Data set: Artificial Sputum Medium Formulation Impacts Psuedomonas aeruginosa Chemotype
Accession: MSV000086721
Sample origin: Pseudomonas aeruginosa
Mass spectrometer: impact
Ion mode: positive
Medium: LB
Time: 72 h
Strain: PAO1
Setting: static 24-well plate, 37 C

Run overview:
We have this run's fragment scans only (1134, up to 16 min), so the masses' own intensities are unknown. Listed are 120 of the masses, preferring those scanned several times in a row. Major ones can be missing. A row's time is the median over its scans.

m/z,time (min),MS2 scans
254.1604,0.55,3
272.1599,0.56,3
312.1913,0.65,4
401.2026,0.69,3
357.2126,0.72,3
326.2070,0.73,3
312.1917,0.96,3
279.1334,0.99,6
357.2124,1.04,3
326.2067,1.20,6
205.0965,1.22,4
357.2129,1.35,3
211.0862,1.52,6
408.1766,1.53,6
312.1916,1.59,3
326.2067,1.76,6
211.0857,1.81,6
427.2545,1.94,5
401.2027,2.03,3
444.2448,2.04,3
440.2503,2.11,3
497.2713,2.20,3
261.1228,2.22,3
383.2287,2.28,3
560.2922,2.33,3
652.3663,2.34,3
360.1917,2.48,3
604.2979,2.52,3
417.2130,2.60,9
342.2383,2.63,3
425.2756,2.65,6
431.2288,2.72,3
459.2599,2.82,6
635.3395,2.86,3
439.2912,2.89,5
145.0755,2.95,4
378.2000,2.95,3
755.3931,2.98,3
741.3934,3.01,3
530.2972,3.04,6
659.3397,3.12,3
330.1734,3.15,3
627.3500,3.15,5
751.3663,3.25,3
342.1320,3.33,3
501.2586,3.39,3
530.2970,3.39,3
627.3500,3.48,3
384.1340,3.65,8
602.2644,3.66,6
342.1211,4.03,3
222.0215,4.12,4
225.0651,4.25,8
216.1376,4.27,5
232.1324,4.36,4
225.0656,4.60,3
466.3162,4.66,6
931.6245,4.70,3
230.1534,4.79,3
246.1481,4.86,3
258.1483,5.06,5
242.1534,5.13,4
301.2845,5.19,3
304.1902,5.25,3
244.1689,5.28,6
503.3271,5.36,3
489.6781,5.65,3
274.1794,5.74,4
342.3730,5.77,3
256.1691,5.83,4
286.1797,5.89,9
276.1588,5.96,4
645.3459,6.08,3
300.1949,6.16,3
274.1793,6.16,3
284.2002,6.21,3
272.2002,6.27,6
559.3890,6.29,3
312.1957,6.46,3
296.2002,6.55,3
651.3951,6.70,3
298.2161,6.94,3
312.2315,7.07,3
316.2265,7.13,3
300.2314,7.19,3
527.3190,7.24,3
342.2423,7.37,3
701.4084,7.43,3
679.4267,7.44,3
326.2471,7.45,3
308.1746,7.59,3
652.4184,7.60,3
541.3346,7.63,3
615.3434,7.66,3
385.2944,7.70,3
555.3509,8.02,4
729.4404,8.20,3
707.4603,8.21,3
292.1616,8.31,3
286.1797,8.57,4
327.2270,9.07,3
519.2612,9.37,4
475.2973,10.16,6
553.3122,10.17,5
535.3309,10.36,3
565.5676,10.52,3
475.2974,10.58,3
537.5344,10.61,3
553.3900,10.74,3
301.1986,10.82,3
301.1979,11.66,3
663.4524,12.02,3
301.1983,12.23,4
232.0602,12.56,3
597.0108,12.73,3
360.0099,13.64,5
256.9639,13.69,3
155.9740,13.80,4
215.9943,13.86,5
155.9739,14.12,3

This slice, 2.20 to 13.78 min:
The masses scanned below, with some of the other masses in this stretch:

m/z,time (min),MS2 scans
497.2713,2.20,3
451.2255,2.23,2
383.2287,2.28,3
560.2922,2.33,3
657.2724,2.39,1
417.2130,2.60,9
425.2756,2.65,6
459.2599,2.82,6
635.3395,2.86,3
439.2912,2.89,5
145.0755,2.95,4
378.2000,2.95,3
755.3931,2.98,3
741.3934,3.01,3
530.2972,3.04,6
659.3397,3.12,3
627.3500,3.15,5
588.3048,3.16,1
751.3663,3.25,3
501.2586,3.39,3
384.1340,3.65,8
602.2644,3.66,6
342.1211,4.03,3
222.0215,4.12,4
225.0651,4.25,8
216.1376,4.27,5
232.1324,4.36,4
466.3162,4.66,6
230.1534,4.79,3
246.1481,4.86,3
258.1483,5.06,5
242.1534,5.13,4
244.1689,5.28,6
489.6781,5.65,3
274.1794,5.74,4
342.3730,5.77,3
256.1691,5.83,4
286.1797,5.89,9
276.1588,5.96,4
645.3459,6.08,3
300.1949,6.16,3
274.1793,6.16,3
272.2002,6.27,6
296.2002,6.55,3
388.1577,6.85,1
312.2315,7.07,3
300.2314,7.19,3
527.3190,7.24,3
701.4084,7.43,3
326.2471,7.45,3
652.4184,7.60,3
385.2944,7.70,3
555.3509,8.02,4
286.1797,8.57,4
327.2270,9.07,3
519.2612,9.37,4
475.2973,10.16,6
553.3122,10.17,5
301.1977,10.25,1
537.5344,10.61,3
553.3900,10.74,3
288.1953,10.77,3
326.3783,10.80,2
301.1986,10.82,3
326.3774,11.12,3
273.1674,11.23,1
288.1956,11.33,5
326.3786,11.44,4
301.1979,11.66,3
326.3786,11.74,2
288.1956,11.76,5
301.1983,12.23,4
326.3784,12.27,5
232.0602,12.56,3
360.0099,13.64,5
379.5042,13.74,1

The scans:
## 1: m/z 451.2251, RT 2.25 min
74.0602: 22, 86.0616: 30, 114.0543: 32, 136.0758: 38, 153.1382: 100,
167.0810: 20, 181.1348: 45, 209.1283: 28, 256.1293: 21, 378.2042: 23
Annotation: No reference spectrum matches. No formula scored well. Small ions: 153.1382 C9H17N2+, 136.0758 C8H10NO+, 114.0543 C5H8NO2+, 74.0602 C3H8NO+.

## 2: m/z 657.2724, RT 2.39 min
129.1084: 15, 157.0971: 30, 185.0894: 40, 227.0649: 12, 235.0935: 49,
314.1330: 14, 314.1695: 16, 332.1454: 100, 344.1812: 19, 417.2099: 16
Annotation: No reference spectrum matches. No formula scored well.

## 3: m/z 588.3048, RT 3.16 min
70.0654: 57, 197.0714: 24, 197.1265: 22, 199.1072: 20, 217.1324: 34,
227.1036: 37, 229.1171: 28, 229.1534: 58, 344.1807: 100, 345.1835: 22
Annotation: C29H42N5O8+; most likely C29H41N5O8 as [M+H]+. No structure assigned. This scan alone may not settle the call.
Peaks: 70.0654 C4H8N+; 197.0714 C12H9N2O+; 197.1265 C8H15N5O+•; 199.1072 C9H15N2O3+; 217.1324 C13H17N2O+; 227.1036 C13H13N3O+•; 229.1171 C10H17N2O4+; 229.1534 C11H21N2O3+; 344.1807 C15H26N3O6+

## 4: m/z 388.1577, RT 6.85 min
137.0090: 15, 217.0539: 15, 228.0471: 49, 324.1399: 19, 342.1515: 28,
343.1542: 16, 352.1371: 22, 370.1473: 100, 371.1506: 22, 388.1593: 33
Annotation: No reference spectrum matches. Ranked ion formulas (unconfirmed): C15H27NNaO9+, score 0.28. Losses from the precursor: H2O to 370.1473, 2 H2O to 352.1371, CH2O2 to 342.1515.

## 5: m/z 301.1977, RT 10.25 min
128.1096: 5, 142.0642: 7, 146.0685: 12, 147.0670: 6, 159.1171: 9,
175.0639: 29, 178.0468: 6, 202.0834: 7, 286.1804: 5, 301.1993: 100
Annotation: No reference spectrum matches. No formula scored well. Small ions: 159.1171 C12H15+.

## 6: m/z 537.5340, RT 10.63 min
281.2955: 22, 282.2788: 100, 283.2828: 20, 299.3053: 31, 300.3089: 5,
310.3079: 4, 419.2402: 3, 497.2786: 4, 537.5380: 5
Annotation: C34H69N2O2+; most likely C34H68N2O2 as [M+H]+. No structure assigned. This scan alone may not settle the call.
Peaks: 281.2955 C18H37N2+; 282.2788 C18H36NO+; 299.3053 C18H39N2O+; 537.5380 precursor
Structure candidates for C34H68N2O2 [M+H]+, most likely first: N-[2-(hexadecanoylamino)ethyl]hexadecanamide, CCCCCCCCCCCCCCCC(=O)NCCNC(=O)CCCCCCCCCCCCCCC (28%); 2-hexyl-N-[2-(2-hexyldecanoylamino)ethyl]decanamide, CCCCCCCCC(CCCCCC)C(=O)NCCNC(=O)C(CCCCCC)CCCCCCCC (6%); not listed (66%)

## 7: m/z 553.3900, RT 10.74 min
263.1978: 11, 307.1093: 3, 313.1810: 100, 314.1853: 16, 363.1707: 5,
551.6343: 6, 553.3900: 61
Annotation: Tentative composition C30H58NaO5S+.
Peaks: 263.1978 C15H28NaO2+; 553.3900 precursor
Structure candidates for C30H58O5S [M+Na]+, most likely first: Didodecyl 3,3'-sulphinylbispropionate, CCCCCCCCCCCCOC(=O)CC[S+]([O-])CCC(=O)OCCCCCCCCCCCC (37%); not listed (63%)

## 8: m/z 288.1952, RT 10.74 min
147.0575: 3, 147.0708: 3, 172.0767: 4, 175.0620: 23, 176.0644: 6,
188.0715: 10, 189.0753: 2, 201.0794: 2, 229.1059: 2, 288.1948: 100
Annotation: Composition C18H26NO2+; not identified further. This scan alone may not settle the call.

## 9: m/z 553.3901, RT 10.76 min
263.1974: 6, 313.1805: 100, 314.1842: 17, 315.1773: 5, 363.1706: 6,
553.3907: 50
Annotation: C30H58NaO5S+; most likely C30H58O5S as [M+Na]+. No structure assigned.
Peaks: 263.1974 C15H28NaO2+; 313.1805 C15H30NaO3S+; 553.3907 precursor
Structure candidates for C30H58O5S [M+Na]+, most likely first: Didodecyl 3,3'-sulphinylbispropionate, CCCCCCCCCCCCOC(=O)CC[S+]([O-])CCC(=O)OCCCCCCCCCCCC (37%); not listed (63%)

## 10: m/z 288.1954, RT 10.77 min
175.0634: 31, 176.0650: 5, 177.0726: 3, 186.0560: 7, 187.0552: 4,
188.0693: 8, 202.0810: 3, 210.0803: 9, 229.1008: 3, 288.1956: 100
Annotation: Composition C18H26NO2+; not identified further. This scan alone may not settle the call.

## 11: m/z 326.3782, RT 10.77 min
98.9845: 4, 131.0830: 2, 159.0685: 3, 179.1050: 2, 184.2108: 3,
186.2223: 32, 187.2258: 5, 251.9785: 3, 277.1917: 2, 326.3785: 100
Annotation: Composition C22H48N+; not identified further. This scan alone may not settle the call.

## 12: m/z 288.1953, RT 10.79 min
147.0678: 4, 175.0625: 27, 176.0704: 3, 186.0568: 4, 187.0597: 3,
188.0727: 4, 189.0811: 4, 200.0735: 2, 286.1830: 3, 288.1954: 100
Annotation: Composition C18H26NO2+; not identified further. This scan alone may not settle the call.
Peaks: 147.0678 C9H9NO+•; 175.0625 C10H9NO2+•; 176.0704 C10H10NO2+ loss of C8H16; 288.1954 precursor

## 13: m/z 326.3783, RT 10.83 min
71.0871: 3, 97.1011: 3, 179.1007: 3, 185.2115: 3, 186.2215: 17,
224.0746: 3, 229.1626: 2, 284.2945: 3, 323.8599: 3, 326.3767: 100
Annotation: [M]+ of C22H48N; a weak lead is Didecyl-dimethylammonium, CCCCCCCCCC[N+](C)(C)CCCCCCCCCC or something close to it.

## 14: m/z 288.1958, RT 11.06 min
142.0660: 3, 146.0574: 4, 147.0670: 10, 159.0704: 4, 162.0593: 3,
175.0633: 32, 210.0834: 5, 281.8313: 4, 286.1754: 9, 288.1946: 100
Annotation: Composition C18H26NO2+; not identified further. This scan alone may not settle the call.
Peaks: 147.0670 C9H9NO+•; 175.0633 C10H9NO2+•; 288.1946 precursor

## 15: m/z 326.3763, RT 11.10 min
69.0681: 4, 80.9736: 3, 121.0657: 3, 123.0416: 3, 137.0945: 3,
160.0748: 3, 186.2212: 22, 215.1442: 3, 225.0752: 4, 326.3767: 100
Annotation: [M]+ of C22H48N; a weak lead is Didecyl-dimethylammonium, CCCCCCCCCC[N+](C)(C)CCCCCCCCCC or something close to it.

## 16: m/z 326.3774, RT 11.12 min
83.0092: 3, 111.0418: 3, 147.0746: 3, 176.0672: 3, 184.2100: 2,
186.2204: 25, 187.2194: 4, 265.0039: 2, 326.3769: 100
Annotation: [M]+ of C22H48N; a weak lead is Didecyl-dimethylammonium, CCCCCCCCCC[N+](C)(C)CCCCCCCCCC or something close to it. This scan alone may not settle the call.
Peaks: 186.2204 C12H28N+ loss of C10H20; 326.3769 precursor

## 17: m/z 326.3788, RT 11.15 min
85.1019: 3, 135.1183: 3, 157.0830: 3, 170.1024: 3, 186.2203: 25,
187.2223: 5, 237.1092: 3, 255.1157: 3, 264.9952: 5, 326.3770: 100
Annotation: Composition C22H48N+; not identified further. This scan alone may not settle the call.

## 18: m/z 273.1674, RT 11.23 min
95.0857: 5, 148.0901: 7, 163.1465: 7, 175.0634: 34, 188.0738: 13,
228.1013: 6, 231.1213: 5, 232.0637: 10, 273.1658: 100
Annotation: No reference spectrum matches. No formula scored well. Losses from the precursor: C3H6 to 231.1213. Small ions: 95.0857 C7H11+.

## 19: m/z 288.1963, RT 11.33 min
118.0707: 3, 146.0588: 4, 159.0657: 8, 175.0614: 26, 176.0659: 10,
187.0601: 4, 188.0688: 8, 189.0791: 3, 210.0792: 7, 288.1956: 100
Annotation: Tentative composition C18H26NO2+. This scan alone may not settle the call.

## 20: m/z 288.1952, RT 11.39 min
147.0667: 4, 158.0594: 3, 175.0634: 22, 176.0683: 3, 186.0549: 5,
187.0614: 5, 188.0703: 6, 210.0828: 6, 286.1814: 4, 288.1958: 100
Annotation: Tentative composition C18H26NO2+. This scan alone may not settle the call.

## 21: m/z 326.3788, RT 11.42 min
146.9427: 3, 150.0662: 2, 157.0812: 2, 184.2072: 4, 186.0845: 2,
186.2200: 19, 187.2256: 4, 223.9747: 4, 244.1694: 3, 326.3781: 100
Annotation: Composition C22H48N+; not identified further. This scan alone may not settle the call.

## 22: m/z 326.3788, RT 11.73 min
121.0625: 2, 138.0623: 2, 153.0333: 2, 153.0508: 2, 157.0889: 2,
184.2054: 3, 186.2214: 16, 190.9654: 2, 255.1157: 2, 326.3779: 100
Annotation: [M]+ of C22H48N; a weak lead is Didecyl-dimethylammonium, CCCCCCCCCC[N+](C)(C)CCCCCCCCCC or something close to it.
Peaks: 184.2054 C12H26N+ loss of C10H22; 186.2214 C12H28N+ loss of C10H20; 326.3779 precursor

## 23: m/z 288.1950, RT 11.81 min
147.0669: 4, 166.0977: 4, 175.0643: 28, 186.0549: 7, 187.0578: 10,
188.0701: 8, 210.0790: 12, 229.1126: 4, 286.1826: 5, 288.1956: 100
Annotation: Tentative composition C18H26NO2+.

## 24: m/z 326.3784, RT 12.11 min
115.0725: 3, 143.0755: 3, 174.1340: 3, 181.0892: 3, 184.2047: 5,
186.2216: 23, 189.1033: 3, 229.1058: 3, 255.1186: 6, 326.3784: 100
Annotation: [M]+ of C22H48N; a weak lead is Didecyl-dimethylammonium, CCCCCCCCCC[N+](C)(C)CCCCCCCCCC or something close to it.

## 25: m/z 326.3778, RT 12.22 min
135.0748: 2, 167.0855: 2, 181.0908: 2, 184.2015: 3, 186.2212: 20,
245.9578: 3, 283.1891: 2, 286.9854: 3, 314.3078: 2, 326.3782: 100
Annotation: [M]+ of C22H48N; probably Didecyl-dimethylammonium, CCCCCCCCCC[N+](C)(C)CCCCCCCCCC or a near isomer. Class: Organonitrogen compounds.
Peaks: 186.2212 C12H28N+ loss of C10H20; 326.3782 precursor
Structure candidates for C22H48N [M]+, most likely first: Didecyl-dimethylammonium, CCCCCCCCCC[N+](C)(C)CCCCCCCCCC (39%); not listed (61%)

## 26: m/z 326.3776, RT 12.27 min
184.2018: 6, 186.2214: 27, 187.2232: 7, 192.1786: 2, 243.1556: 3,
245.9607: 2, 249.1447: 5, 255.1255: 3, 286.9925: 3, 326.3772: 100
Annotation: [M]+ of C22H48N; a weak lead is Didecyl-dimethylammonium, CCCCCCCCCC[N+](C)(C)CCCCCCCCCC or something close to it. Class: Organonitrogen compounds.
Peaks: 186.2214 C12H28N+ loss of C10H20; 326.3772 precursor

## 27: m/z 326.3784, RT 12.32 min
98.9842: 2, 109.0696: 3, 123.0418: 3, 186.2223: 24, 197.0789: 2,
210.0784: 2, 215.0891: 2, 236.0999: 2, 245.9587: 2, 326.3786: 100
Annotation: Tentative composition C22H48N+.

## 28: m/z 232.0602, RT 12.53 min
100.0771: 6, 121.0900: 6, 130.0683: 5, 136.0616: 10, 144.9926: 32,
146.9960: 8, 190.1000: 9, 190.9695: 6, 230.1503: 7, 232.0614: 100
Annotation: Composition C7H15NNaO4S+; not identified further. This scan alone may not settle the call.

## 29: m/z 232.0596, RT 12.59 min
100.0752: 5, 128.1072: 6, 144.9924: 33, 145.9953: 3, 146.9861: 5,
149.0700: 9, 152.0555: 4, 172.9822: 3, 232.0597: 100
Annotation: [M+Na]+ of C7H15NO4S, probably 3[N-Morpholino]propane sulfonic acid, O=S(=O)(O)CCCN1CCOCC1. This scan alone may not settle the call.
Peaks: 100.0752 C5H10NO+ methylene-morpholinium; 128.1072 C7H14NO+ loss of HNaO3S; 144.9924 C3H6NaO3S+ loss of C4H9NO; 232.0597 precursor
Structure candidates for C7H15NO4S [M+Na]+, most likely first: 3[N-Morpholino]propane sulfonic acid, O=S(=O)(O)CCCN1CCOCC1 (84%); not listed (16%)

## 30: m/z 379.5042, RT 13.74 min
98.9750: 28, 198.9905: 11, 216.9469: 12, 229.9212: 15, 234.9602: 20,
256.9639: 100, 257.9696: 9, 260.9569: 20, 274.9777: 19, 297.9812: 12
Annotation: Likely inorganic or metal-containing ion.

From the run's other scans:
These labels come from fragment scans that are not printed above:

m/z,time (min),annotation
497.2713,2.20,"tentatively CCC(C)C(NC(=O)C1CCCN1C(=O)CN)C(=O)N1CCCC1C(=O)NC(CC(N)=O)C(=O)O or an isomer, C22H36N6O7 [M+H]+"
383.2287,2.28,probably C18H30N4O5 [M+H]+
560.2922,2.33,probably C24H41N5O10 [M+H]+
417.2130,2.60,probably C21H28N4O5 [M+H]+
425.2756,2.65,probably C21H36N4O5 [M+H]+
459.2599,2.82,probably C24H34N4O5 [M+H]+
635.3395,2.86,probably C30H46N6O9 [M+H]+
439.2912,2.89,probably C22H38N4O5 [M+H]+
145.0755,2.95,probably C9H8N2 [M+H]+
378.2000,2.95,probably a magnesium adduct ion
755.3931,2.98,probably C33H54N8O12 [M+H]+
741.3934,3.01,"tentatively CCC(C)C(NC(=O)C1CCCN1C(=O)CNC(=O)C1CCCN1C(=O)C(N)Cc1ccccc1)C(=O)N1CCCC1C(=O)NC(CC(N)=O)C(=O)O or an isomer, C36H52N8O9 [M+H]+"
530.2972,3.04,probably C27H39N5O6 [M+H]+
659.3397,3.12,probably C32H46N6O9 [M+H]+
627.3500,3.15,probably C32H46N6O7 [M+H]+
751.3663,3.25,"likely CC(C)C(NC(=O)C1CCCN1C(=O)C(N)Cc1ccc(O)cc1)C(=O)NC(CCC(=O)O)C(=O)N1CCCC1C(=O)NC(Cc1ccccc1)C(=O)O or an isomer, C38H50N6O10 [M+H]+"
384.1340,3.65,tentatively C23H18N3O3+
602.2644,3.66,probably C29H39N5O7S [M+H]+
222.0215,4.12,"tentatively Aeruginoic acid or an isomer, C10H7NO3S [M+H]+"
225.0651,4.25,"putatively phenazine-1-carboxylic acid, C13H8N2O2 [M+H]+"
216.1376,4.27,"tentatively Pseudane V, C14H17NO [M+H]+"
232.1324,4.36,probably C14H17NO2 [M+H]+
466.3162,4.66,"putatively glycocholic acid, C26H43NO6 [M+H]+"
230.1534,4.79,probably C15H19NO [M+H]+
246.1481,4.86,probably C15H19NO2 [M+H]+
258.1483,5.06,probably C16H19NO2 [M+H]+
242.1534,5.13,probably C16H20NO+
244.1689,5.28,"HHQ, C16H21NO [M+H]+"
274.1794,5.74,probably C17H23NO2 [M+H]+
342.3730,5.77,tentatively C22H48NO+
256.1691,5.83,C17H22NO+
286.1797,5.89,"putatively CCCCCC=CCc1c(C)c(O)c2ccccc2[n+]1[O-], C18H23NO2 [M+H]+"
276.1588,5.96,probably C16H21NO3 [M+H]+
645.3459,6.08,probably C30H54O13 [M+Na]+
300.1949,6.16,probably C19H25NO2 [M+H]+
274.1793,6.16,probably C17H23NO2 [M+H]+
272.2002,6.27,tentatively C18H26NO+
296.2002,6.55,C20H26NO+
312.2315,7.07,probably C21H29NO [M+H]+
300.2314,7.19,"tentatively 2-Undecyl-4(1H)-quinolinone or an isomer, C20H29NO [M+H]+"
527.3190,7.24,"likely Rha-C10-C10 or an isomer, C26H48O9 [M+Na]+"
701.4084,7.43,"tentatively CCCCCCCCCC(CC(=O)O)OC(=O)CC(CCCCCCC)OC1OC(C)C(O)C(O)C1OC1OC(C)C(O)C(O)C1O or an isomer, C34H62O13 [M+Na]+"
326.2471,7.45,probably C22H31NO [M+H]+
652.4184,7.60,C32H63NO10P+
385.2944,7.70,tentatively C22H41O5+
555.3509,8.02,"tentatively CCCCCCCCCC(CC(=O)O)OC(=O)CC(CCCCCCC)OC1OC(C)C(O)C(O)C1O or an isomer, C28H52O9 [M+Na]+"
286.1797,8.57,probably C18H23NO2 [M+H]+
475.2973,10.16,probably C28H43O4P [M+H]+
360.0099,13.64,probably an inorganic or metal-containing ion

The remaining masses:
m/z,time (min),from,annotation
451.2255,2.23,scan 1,unknown
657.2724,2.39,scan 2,unknown
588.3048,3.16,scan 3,probably C29H41N5O8 [M+H]+
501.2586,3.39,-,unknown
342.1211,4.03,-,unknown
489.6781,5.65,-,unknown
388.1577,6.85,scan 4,unknown
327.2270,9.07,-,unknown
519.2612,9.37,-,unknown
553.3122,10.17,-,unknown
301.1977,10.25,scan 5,unknown
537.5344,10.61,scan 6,probably C34H68N2O2 [M+H]+
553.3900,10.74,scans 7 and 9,probably C30H58O5S [M+Na]+
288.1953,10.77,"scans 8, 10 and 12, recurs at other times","probably C18H26NO2+ (perhaps background, or a peak's tail)"
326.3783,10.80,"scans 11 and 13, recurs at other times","tentatively Didecyl-dimethylammonium or an isomer, C22H48N [M]+, usually a lab contaminant (perhaps background, or a peak's tail)"
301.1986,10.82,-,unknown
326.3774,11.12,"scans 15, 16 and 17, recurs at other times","tentatively Didecyl-dimethylammonium or an isomer, C22H48N [M]+, usually a lab contaminant (perhaps background, or a peak's tail)"
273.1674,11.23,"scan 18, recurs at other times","unknown (perhaps background, or a peak's tail)"
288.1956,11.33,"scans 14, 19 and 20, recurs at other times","probably C18H26NO2+ (perhaps background, or a peak's tail)"
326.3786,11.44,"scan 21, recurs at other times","probably C22H48N+ (perhaps background, or a peak's tail)"
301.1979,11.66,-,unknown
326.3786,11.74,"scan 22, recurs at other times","tentatively Didecyl-dimethylammonium or an isomer, C22H48N [M]+, usually a lab contaminant (perhaps background, or a peak's tail)"
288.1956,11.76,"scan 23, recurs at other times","tentatively C18H26NO2+ (perhaps background, or a peak's tail)"
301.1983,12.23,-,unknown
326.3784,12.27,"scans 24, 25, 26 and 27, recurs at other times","likely Didecyl-dimethylammonium or an isomer, C22H48N [M]+, usually a lab contaminant (perhaps background, or a peak's tail)"
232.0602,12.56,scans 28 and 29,"likely 3[N-Morpholino]propane sulfonic acid, C7H15NO4S [M+Na]+, usually a lab contaminant"
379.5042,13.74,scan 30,probably an inorganic or metal-containing ion